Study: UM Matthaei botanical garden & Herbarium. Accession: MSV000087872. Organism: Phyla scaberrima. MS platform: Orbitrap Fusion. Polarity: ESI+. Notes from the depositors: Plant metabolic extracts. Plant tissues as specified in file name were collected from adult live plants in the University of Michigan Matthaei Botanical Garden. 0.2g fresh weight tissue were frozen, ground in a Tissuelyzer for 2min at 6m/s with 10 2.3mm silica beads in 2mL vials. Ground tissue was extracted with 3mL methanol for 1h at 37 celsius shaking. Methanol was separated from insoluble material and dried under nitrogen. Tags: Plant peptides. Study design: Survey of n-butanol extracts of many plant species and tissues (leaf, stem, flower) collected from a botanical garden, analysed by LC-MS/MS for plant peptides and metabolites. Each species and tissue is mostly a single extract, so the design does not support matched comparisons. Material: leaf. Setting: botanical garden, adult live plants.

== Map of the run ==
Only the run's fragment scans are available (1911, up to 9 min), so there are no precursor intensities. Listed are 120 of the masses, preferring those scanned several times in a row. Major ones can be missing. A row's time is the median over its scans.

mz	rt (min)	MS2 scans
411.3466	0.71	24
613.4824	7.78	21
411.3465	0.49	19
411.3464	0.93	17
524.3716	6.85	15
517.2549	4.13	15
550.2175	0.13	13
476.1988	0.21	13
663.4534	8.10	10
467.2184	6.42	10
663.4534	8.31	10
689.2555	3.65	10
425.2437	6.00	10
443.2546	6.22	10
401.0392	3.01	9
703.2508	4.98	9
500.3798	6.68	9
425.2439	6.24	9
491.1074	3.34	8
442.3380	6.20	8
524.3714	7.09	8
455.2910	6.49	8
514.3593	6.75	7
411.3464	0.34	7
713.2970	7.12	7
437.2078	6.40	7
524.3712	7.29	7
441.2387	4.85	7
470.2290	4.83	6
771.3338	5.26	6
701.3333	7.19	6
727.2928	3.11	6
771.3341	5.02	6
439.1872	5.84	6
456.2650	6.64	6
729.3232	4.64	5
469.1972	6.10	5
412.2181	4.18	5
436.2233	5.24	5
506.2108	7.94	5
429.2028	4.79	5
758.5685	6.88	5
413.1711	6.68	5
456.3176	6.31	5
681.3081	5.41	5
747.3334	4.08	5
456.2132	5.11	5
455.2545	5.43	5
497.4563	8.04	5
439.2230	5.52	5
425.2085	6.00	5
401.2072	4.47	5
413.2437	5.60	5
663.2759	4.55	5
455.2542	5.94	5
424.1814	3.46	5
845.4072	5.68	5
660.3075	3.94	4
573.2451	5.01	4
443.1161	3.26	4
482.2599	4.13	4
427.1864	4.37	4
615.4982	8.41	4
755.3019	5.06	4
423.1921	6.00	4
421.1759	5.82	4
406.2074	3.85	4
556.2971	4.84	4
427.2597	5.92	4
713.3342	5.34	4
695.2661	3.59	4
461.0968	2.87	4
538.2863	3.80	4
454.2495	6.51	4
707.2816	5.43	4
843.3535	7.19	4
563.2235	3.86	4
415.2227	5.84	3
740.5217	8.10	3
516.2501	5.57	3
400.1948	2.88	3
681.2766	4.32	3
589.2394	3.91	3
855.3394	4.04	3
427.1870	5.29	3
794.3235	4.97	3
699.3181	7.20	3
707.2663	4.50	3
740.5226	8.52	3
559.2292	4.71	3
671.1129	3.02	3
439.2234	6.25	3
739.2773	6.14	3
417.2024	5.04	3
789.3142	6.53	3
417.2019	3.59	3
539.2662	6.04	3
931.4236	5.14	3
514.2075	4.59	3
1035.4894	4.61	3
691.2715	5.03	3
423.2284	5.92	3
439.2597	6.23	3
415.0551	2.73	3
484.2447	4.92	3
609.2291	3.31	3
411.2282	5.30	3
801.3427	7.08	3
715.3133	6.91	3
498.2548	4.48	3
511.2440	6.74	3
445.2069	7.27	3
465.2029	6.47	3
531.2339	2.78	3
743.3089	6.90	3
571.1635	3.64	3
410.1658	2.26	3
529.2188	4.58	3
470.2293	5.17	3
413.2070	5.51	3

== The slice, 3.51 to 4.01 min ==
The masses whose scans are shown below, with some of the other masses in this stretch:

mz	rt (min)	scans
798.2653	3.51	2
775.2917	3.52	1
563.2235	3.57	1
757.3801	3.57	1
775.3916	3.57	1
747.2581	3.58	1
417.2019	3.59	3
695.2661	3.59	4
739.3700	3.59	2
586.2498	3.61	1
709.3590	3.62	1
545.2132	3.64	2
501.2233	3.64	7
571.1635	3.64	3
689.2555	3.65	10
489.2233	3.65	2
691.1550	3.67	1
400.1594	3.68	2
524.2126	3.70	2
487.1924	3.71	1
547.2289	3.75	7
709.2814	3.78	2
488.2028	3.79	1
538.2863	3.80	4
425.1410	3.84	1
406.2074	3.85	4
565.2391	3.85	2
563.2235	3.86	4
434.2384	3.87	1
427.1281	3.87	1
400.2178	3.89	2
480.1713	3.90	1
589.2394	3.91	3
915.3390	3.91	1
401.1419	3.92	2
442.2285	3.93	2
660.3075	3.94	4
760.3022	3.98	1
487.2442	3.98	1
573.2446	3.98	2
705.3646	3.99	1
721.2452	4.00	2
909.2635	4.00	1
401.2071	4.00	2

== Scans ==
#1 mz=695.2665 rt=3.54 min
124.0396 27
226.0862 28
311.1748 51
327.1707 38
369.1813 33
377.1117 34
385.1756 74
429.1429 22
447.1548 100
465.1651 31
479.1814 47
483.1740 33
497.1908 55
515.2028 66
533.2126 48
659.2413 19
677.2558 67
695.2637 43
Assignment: Precursor loses H2O to 677.2558, C6H10O5 to 533.2126, C6H12O6 to 515.2028. Small ions: 124.0396 C6H6NO2+. No confident formula. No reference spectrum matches.

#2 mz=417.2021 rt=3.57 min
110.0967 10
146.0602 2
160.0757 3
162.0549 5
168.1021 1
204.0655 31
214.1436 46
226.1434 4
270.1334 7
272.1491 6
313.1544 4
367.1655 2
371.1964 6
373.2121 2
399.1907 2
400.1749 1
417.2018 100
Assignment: Ion formula C22H29N2O6+; adduct and structure open. (p = 1.00). Class: Corynanthean-type alkaloids.
Fragment ions: 110.0967 = C7H12N+ | 146.0602 = C9H8NO+ | 160.0757 = C10H10NO+ | 162.0549 = C9H8NO2+ | 204.0655 = C11H10NO3+ | 214.1436 = C11H20NO3+ | 226.1434 = C12H20NO3+ | 270.1334 = C13H20NO5+ | 272.1491 = C13H22NO5+ | 313.1544 = C18H21N2O3+ | 371.1964 = C21H27N2O4+ | 399.1907 = C22H27N2O5+ | 417.2018 = precursor

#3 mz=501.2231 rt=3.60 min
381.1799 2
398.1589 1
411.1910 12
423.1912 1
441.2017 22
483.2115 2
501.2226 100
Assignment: Likely formula C26H32N2O8 ([M+H]+, ion C26H33N2O8+). (p = 0.76).
Fragment ions: 411.1910 = C23H27N2O5+ | 423.1912 = C24H27N2O5+ | 441.2017 = C24H29N2O6+ | 483.2115 = C26H31N2O7+ | 501.2226 = precursor

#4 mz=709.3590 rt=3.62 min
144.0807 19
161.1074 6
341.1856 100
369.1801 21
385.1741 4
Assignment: Best ion formula, uncertain: C41H49N4O7+. (p = 0.73).
Fragment ions: 144.0807 = C10H10N+ | 161.1074 = C10H13N2+ | 341.1856 = C20H25N2O3+ | 369.1801 = C21H25N2O4+

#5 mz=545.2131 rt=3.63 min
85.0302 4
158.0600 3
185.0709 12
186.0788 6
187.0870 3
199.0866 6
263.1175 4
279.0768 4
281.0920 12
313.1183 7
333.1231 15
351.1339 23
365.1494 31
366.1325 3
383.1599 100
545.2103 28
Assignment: Likely formula C27H32N2O10 ([M+H]+, ion C27H33N2O10+). (p = 0.95). Class: Prenol lipids.
Fragment ions: 185.0709 = C11H9N2O+ | 199.0866 = C12H11N2O+ | 279.0768 = C16H11N2O3+ | 281.0920 = C16H13N2O3+ | 313.1183 = C17H17N2O4+ | 333.1231 = C20H17N2O3+ | 351.1339 = C20H19N2O4+ | 365.1494 = C21H21N2O4+ | 383.1599 = C21H23N2O5+ | 545.2103 = precursor

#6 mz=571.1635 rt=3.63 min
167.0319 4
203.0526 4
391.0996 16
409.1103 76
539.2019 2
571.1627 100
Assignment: Likely formula C23H32O15 ([M+Na]+, ion C23H32NaO15+). (p = 0.99).
Structure candidates for C23H32O15 [M+Na]+, most likely first: Sibiricose A6, COc1cc(C=CC(=O)OC2C(O)C(CO)OC2(CO)OC2OC(CO)C(O)C(O)C2O)cc(OC)c1O: 0.13 | Sibiricose A1, COc1cc(C=CC(=O)OCC2OC(OC3(CO)OC(CO)C(O)C3O)C(O)C(O)C2O)cc(OC)c1O: 0.04 | other: 0.83
Fragment ions: 167.0319 = C6H8NaO4+ | 203.0526 = C6H12NaO6+ | 391.0996 = C17H20NaO9+ | 409.1103 = C17H22NaO10+ | 571.1627 = precursor

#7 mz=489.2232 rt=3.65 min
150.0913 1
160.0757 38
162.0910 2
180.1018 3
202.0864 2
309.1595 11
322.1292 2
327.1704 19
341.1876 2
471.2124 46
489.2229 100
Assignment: Likely formula C25H32N2O8 ([M+H]+, ion C25H33N2O8+). (p = 0.98).
Structure candidates for C25H32N2O8 [M+H]+, most likely first: CC=C(CO)C1CC(=O)N2CCc3c([nH]c4ccc(OC5OC(CO)C(O)C(O)C5O)cc34)C2C1: 0.10 | other: 0.90
Fragment ions: 160.0757 = C10H10NO+ | 162.0910 = C10H12NO+ | 180.1018 = C10H14NO2+ | 202.0864 = C12H12NO2+ | 309.1595 = C19H21N2O2+ | 327.1704 = C19H23N2O3+ | 471.2124 = C25H31N2O7+ | 489.2229 = precursor

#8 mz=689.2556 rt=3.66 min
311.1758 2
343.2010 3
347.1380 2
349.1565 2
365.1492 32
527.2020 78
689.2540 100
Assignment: Precursor loses C6H10O5 to 527.2020, C12H20O10 to 365.1492. No confident formula. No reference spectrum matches.

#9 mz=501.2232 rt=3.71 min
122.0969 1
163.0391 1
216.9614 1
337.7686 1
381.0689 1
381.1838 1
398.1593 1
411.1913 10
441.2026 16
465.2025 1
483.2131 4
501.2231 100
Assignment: Likely formula C26H32N2O8 ([M+H]+, ion C26H33N2O8+). (p = 0.75).
Fragment ions: 122.0969 = C8H12N+ | 163.0391 = C9H7O3+ | 398.1593 = C22H24NO6+ | 411.1913 = C23H27N2O5+ | 441.2026 = C24H29N2O6+ | 465.2025 = C26H29N2O6+ | 483.2131 = C26H31N2O7+ | 501.2231 = precursor

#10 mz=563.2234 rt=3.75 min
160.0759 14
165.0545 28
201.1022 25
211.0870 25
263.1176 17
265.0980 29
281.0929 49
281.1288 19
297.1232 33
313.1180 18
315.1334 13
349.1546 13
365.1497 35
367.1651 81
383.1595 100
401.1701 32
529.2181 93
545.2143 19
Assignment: Likely formula C27H34N2O11 ([M+H]+, ion C27H35N2O11+). (p = 0.96).
Fragment ions: 160.0759 = C10H10NO+ | 165.0545 = C9H9O3+ | 201.1022 = C12H13N2O+ | 211.0870 = C13H11N2O+ | 263.1176 = C17H15N2O+ | 265.0980 = C16H13N2O2+ | 281.0929 = C16H13N2O3+ | 281.1288 = C17H17N2O2+ | 297.1232 = C17H17N2O3+ | 313.1180 = C17H17N2O4+ | 315.1334 = C17H19N2O4+ | 349.1546 = C21H21N2O3+ | 365.1497 = C21H21N2O4+ | 367.1651 = C21H23N2O4+ | 383.1595 = C21H23N2O5+ | 401.1701 = C21H25N2O6+ | 545.2143 = C27H33N2O10+

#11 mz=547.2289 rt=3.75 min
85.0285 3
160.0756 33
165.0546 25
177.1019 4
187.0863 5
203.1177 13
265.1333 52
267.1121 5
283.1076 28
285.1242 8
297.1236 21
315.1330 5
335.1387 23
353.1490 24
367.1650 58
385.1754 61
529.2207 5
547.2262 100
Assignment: Likely formula C27H34N2O10 ([M+H]+, ion C27H35N2O10+). (p = 0.97).
Fragment ions: 85.0285 = C4H5O2+ | 160.0756 = C10H10NO+ | 165.0546 = C9H9O3+ | 177.1019 = C10H13N2O+ | 187.0863 = C11H11N2O+ | 203.1177 = C12H15N2O+ | 265.1333 = C17H17N2O+ | 267.1121 = C16H15N2O2+ | 283.1076 = C16H15N2O3+ | 285.1242 = C16H17N2O3+ | 297.1236 = C17H17N2O3+ | 335.1387 = C20H19N2O3+ | 353.1490 = C20H21N2O4+ | 367.1650 = C21H23N2O4+ | 385.1754 = C21H25N2O5+ | 547.2262 = precursor

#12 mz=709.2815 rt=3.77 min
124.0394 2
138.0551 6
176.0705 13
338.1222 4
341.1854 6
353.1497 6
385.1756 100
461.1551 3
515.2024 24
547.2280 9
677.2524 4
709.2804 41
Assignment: Best ion formula, uncertain: C33H45N2O15+. (p = 0.51).
Fragment ions: 138.0551 = C7H8NO2+ | 176.0705 = C10H10NO2+ | 341.1854 = C20H25N2O3+ | 353.1497 = C20H21N2O4+ | 385.1756 = C21H25N2O5+ | 515.2024 = C26H31N2O9+ | 547.2280 = C27H35N2O10+ | 709.2804 = precursor

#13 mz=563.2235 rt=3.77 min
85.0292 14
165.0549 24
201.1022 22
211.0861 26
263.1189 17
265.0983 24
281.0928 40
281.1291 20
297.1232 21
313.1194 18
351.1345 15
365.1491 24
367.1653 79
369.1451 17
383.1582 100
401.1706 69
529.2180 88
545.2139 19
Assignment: Likely formula C27H34N2O11 ([M+H]+, ion C27H35N2O11+). (p = 0.96).
Fragment ions: 85.0292 = C4H5O2+ | 165.0549 = C9H9O3+ | 201.1022 = C12H13N2O+ | 211.0861 = C13H11N2O+ | 263.1189 = C17H15N2O+ | 281.0928 = C16H13N2O3+ | 281.1291 = C17H17N2O2+ | 297.1232 = C17H17N2O3+ | 313.1194 = C17H17N2O4+ | 351.1345 = C20H19N2O4+ | 365.1491 = C21H21N2O4+ | 367.1653 = C21H23N2O4+ | 369.1451 = C20H21N2O5+ | 383.1582 = C18H25NO8+• | 401.1706 = C21H25N2O6+ | 545.2139 = C27H33N2O10+

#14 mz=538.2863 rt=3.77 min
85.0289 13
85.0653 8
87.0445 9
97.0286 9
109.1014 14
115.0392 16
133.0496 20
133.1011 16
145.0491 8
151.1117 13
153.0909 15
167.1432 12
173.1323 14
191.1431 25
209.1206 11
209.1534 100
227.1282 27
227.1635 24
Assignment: Likely formula C24H40O12 ([M+NH4]+, ion C24H44NO12+). (p = 0.98).
Fragment ions: 85.0289 = C4H5O2+ | 85.0653 = C5H9O+ | 87.0445 = C4H7O2+ | 97.0286 = C5H5O2+ | 109.1014 = C8H13+ | 115.0392 = C5H7O3+ | 133.0496 = C5H9O4+ | 133.1011 = C10H13+ | 145.0491 = C6H9O4+ | 151.1117 = C10H15O+ | 153.0909 = C9H13O2+ | 167.1432 = C11H19O+ | 173.1323 = C13H17+ | 191.1431 = C13H19O+ | 209.1206 = C15H15N+• | 209.1534 = C13H21O2+ | 227.1282 = C12H19O4+ | 227.1635 = C13H23O3+

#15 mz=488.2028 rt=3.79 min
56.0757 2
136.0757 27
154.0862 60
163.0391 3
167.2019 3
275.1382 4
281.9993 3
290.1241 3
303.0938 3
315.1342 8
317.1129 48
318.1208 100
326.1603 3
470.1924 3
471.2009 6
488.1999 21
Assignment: Ranked ion formulas (unconfirmed): C24H30N3O8+, score 0.81. The first would be C24H29N3O8 as [M+H]+. If C24H30N3O8+: assigned ions: 317.1129 C16H17N2O5+, 315.1342 C17H19N2O4+, 154.0862 C8H12NO2+, 136.0757 C8H10NO+. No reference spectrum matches.

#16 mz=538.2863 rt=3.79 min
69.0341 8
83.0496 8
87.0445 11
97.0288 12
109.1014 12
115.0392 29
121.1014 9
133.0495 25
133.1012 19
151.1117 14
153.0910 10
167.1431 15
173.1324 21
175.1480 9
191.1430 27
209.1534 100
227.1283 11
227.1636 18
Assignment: Likely formula C24H40O12 ([M+NH4]+, ion C24H44NO12+). (p = 0.99).
Fragment ions: 69.0341 = C4H5O+ | 83.0496 = C5H7O+ | 87.0445 = C4H7O2+ | 97.0288 = C5H5O2+ | 109.1014 = C8H13+ | 115.0392 = C5H7O3+ | 121.1014 = C9H13+ | 133.0495 = C5H9O4+ | 133.1012 = C10H13+ | 151.1117 = C10H15O+ | 153.0910 = C9H13O2+ | 167.1431 = C11H19O+ | 173.1324 = C13H17+ | 175.1480 = C13H19+ | 191.1430 = C13H19O+ | 209.1534 = C13H21O2+ | 227.1283 = C12H19O4+ | 227.1636 = C13H23O3+

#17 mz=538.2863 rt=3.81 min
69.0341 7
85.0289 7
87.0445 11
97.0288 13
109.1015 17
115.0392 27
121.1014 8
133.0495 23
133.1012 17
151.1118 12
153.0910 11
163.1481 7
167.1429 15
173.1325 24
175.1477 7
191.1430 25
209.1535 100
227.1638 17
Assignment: Likely formula C24H40O12 ([M+NH4]+, ion C24H44NO12+). (p = 0.99).
Fragment ions: 69.0341 = C4H5O+ | 85.0289 = C4H5O2+ | 87.0445 = C4H7O2+ | 97.0288 = C5H5O2+ | 109.1015 = C8H13+ | 115.0392 = C5H7O3+ | 121.1014 = C9H13+ | 133.0495 = C5H9O4+ | 133.1012 = C10H13+ | 151.1118 = C10H15O+ | 153.0910 = C9H13O2+ | 163.1481 = C12H19+ | 167.1429 = C11H19O+ | 173.1325 = C13H17+ | 175.1477 = C13H19+ | 191.1430 = C13H19O+ | 209.1535 = C13H21O2+ | 227.1638 = C13H23O3+

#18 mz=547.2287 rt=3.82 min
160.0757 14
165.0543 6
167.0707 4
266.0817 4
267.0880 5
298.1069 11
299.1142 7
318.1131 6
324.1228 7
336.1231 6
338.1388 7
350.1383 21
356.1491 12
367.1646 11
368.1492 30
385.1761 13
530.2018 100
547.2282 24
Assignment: [M+H]+ of C27H34N2O10; a weak lead is C=CC1C(OC2OC(CO)C(O)C(O)C2O)OC=C(C(=O)OC)C1CC1NCCc2c1[nH]c1ccc(O)cc21 or something close to it. (p = 0.51).
Structure candidates for C27H34N2O10 [M+H]+, most likely first: C=CC1C(OC2OC(CO)C(O)C(O)C2O)OC=C(C(=O)OC)C1CC1NCCc2c1[nH]c1ccc(O)cc21: 0.27 | C=CC1C(OC2OC(CO)C(O)C(O)C2O)OC=C(C(=O)OC)C1CC1NCCc2c1[nH]c1c(O)cccc21 (in silico): 0.03 | other: 0.70
Fragment ions: 160.0757 = C10H10NO+ | 165.0543 = C9H9O3+ | 167.0707 = C9H11O3+ | 298.1069 = C17H16NO4+ | 324.1228 = C19H18NO4+ | 336.1231 = C20H18NO4+ | 338.1388 = C20H20NO4+ | 350.1383 = C21H20NO4+ | 356.1491 = C20H22NO5+ | 367.1646 = C21H23N2O4+ | 368.1492 = C21H22NO5+ | 385.1761 = C21H25N2O5+ | 530.2018 = C27H32NO10+ | 547.2282 = precursor

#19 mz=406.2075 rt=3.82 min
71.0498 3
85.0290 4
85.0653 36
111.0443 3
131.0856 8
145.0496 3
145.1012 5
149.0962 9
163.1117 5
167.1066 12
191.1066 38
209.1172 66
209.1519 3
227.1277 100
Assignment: C18H28O9, seen as [M+NH4]+. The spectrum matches 12:4+3O fatty acyl hexoside, OC1C(CO)OC(OCCC=CCC2C(=O)CCC2CC(=O)O)C(O)C1O (MSI level 2). A positional isomer or stereoisomer could give the same spectrum. Belongs to Lipids and lipid-like molecules / Fatty Acyls.
Fragment ions: 71.0498 = C4H7O+ | 85.0290 = C4H5O2+ | 85.0653 = C5H9O+ | 111.0443 = C6H7O2+ | 131.0856 = C10H11+ | 145.0496 = C6H9O4+ | 145.1012 = C11H13+ | 149.0962 = C10H13O+ | 163.1117 = C11H15O+ | 167.1066 = C10H15O2+ | 191.1066 = C12H15O2+ | 209.1172 = C12H17O3+ | 227.1277 = C12H19O4+

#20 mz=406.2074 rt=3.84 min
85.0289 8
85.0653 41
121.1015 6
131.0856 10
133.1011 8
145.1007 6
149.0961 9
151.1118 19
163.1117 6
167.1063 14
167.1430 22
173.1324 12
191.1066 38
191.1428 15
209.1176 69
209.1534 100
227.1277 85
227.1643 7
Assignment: Likely formula C18H28O9 ([M+NH4]+, ion C18H32NO9+). (p = 1.00). Class: Fatty Acyls.
Fragment ions: 85.0289 = C4H5O2+ | 85.0653 = C5H9O+ | 121.1015 = C9H13+ | 131.0856 = C10H11+ | 133.1011 = C10H13+ | 145.1007 = C11H13+ | 149.0961 = C10H13O+ | 151.1118 = C10H15O+ | 163.1117 = C11H15O+ | 167.1063 = C10H15O2+ | 167.1430 = C11H19O+ | 173.1324 = C13H17+ | 191.1066 = C12H15O2+ | 191.1428 = C13H19O+ | 209.1176 = C12H17O3+ | 209.1534 = C13H21O2+ | 227.1277 = C12H19O4+ | 227.1643 = C13H23O3+

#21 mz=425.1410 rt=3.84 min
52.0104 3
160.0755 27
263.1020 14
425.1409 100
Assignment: Best ion formula, uncertain: C18H26NaO10+. This scan alone may not settle the call.

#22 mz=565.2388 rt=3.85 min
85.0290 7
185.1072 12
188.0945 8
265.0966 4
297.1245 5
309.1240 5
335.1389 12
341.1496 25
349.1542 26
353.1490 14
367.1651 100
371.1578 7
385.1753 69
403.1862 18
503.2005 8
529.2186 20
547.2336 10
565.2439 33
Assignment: Likely formula C27H36N2O11 ([M+H]+, ion C27H37N2O11+). (p = 0.98).
Fragment ions: 85.0290 = C4H5O2+ | 185.1072 = C12H13N2+ | 265.0966 = C16H13N2O2+ | 297.1245 = C17H17N2O3+ | 309.1240 = C18H17N2O3+ | 341.1496 = C19H21N2O4+ | 353.1490 = C20H21N2O4+ | 367.1651 = C21H23N2O4+ | 385.1753 = C21H25N2O5+ | 403.1862 = C21H27N2O6+ | 529.2186 = C27H33N2O9+ | 565.2439 = precursor

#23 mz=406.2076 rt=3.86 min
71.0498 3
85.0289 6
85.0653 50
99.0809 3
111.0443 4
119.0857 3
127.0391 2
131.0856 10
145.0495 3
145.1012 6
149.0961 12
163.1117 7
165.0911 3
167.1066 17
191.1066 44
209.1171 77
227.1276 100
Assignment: [M+NH4]+ of 12:4+3O fatty acyl hexoside (C18H28O9); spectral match. C1(CO)OC(OCCC=CCC2C(=O)CCC2CC(=O)O)C(O)C(O)C1O Isomers are not excluded. Compound class: Lipids and lipid-like molecules / Fatty Acyls.
Fragment ions: 71.0498 = C4H7O+ | 85.0289 = C4H5O2+ | 85.0653 = C5H9O+ | 99.0809 = C6H11O+ | 111.0443 = C6H7O2+ | 127.0391 = C6H7O3+ | 131.0856 = C10H11+ | 145.0495 = C6H9O4+ | 145.1012 = C11H13+ | 149.0961 = C10H13O+ | 163.1117 = C11H15O+ | 165.0911 = C10H13O2+ | 167.1066 = C10H15O2+ | 191.1066 = C12H15O2+ | 209.1171 = C12H17O3+ | 227.1276 = C12H19O4+

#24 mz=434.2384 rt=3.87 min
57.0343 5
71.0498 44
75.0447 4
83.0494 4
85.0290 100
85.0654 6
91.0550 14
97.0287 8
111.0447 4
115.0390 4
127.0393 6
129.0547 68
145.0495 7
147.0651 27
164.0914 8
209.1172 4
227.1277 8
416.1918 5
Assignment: Best ion formula, uncertain: C20H36NO9+. Another ion of the same compound would help confirm this. (p = 0.64).
Fragment ions: 57.0343 = C3H5O+ | 71.0498 = C4H7O+ | 85.0290 = C4H5O2+ | 85.0654 = C5H9O+ | 91.0550 = C7H7+ | 97.0287 = C5H5O2+ | 111.0447 = C6H7O2+ | 127.0393 = C6H7O3+ | 129.0547 = C6H9O3+ | 145.0495 = C6H9O4+ | 147.0651 = C6H11O4+ | 164.0914 = C6H14NO4+ | 209.1172 = C12H17O3+ | 227.1277 = C12H19O4+

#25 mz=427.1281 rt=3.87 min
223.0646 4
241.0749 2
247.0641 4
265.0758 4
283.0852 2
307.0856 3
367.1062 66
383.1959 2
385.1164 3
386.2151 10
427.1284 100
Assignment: Reads as metal adduct ion. (p = 0.52)

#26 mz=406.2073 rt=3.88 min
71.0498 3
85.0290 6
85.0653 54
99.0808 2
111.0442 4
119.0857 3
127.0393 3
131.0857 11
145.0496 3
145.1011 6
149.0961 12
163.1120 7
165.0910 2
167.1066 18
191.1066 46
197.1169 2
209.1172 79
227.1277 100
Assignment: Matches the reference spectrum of 12:4+3O fatty acyl hexoside. Formula C18H28O9, ion [M+NH4]+, structure O=C(O)CC1CCC(=O)C1CC=CCCOC1OC(CO)C(O)C(O)C1O. A positional isomer or stereoisomer could give the same spectrum. (Lipids and lipid-like molecules / Fatty Acyls).
Fragment ions: 71.0498 = C4H7O+ | 85.0290 = C4H5O2+ | 85.0653 = C5H9O+ | 99.0808 = C6H11O+ | 111.0442 = C6H7O2+ | 127.0393 = C6H7O3+ | 131.0857 = C10H11+ | 145.0496 = C6H9O4+ | 145.1011 = C11H13+ | 149.0961 = C10H13O+ | 163.1120 = C11H15O+ | 165.0910 = C10H13O2+ | 167.1066 = C10H15O2+ | 191.1066 = C12H15O2+ | 197.1169 = C11H17O3+ | 209.1172 = C12H17O3+ | 227.1277 = C12H19O4+

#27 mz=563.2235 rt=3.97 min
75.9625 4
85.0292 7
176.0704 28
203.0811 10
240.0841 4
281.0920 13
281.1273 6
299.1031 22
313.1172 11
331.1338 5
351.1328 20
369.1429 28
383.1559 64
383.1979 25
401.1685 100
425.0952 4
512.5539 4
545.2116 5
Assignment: Likely formula C27H34N2O11 ([M+H]+, ion C27H35N2O11+). (p = 0.96). Class: Prenol lipids.
Fragment ions: 85.0292 = C4H5O2+ | 176.0704 = C10H10NO2+ | 203.0811 = C11H11N2O2+ | 281.0920 = C16H13N2O3+ | 299.1031 = C16H15N2O4+ | 369.1429 = C17H23NO8+• | 383.1559 = C15H27O11+ | 383.1979 = C22H27N2O4+ | 401.1685 = C18H27NO9+•

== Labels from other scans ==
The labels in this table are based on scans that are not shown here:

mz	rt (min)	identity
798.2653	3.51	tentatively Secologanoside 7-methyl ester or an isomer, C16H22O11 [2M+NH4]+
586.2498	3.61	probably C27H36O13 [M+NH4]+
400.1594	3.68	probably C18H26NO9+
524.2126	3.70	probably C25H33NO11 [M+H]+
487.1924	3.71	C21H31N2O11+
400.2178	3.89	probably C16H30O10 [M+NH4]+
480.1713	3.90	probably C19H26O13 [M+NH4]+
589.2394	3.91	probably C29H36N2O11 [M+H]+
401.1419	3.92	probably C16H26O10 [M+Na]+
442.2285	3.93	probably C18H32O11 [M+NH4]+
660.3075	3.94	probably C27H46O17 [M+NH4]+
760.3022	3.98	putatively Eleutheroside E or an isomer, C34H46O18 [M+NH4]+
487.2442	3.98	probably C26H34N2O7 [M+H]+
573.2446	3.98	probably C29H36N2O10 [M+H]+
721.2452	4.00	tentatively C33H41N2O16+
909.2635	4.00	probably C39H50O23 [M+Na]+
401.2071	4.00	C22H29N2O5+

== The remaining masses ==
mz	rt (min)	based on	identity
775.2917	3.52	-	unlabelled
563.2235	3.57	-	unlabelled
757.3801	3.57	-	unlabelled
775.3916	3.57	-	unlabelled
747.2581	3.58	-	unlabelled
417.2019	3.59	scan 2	C22H29N2O6+
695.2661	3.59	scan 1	unlabelled
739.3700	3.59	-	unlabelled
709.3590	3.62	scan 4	tentatively C41H49N4O7+
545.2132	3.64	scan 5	probably C27H32N2O10 [M+H]+
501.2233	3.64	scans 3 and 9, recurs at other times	probably C26H32N2O8 [M+H]+ (perhaps background, or a peak's tail)
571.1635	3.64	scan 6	probably C23H32O15 [M+Na]+
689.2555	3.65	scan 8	unlabelled
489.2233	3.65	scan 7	probably C25H32N2O8 [M+H]+
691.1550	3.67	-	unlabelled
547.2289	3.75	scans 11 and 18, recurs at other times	tentatively C=CC1C(OC2OC(CO)C(O)C(O)C2O)OC=C(C(=O)OC)C1CC1NCCc2c1[nH]c1ccc(O)cc21 or an isomer, C27H34N2O10 [M+H]+ (perhaps background, or a peak's tail)
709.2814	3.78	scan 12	tentatively C33H45N2O15+
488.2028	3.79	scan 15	unlabelled
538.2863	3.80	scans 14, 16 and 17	probably C24H40O12 [M+NH4]+
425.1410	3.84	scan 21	tentatively C18H26NaO10+
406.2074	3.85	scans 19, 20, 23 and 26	putatively 12:4+3O fatty acyl hexoside or an isomer, C18H28O9 [M+NH4]+
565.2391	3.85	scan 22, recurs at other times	probably C27H36N2O11 [M+H]+ (perhaps background, or a peak's tail)
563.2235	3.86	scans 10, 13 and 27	probably C27H34N2O11 [M+H]+
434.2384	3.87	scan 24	tentatively C20H36NO9+
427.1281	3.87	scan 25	probably a metal adduct ion
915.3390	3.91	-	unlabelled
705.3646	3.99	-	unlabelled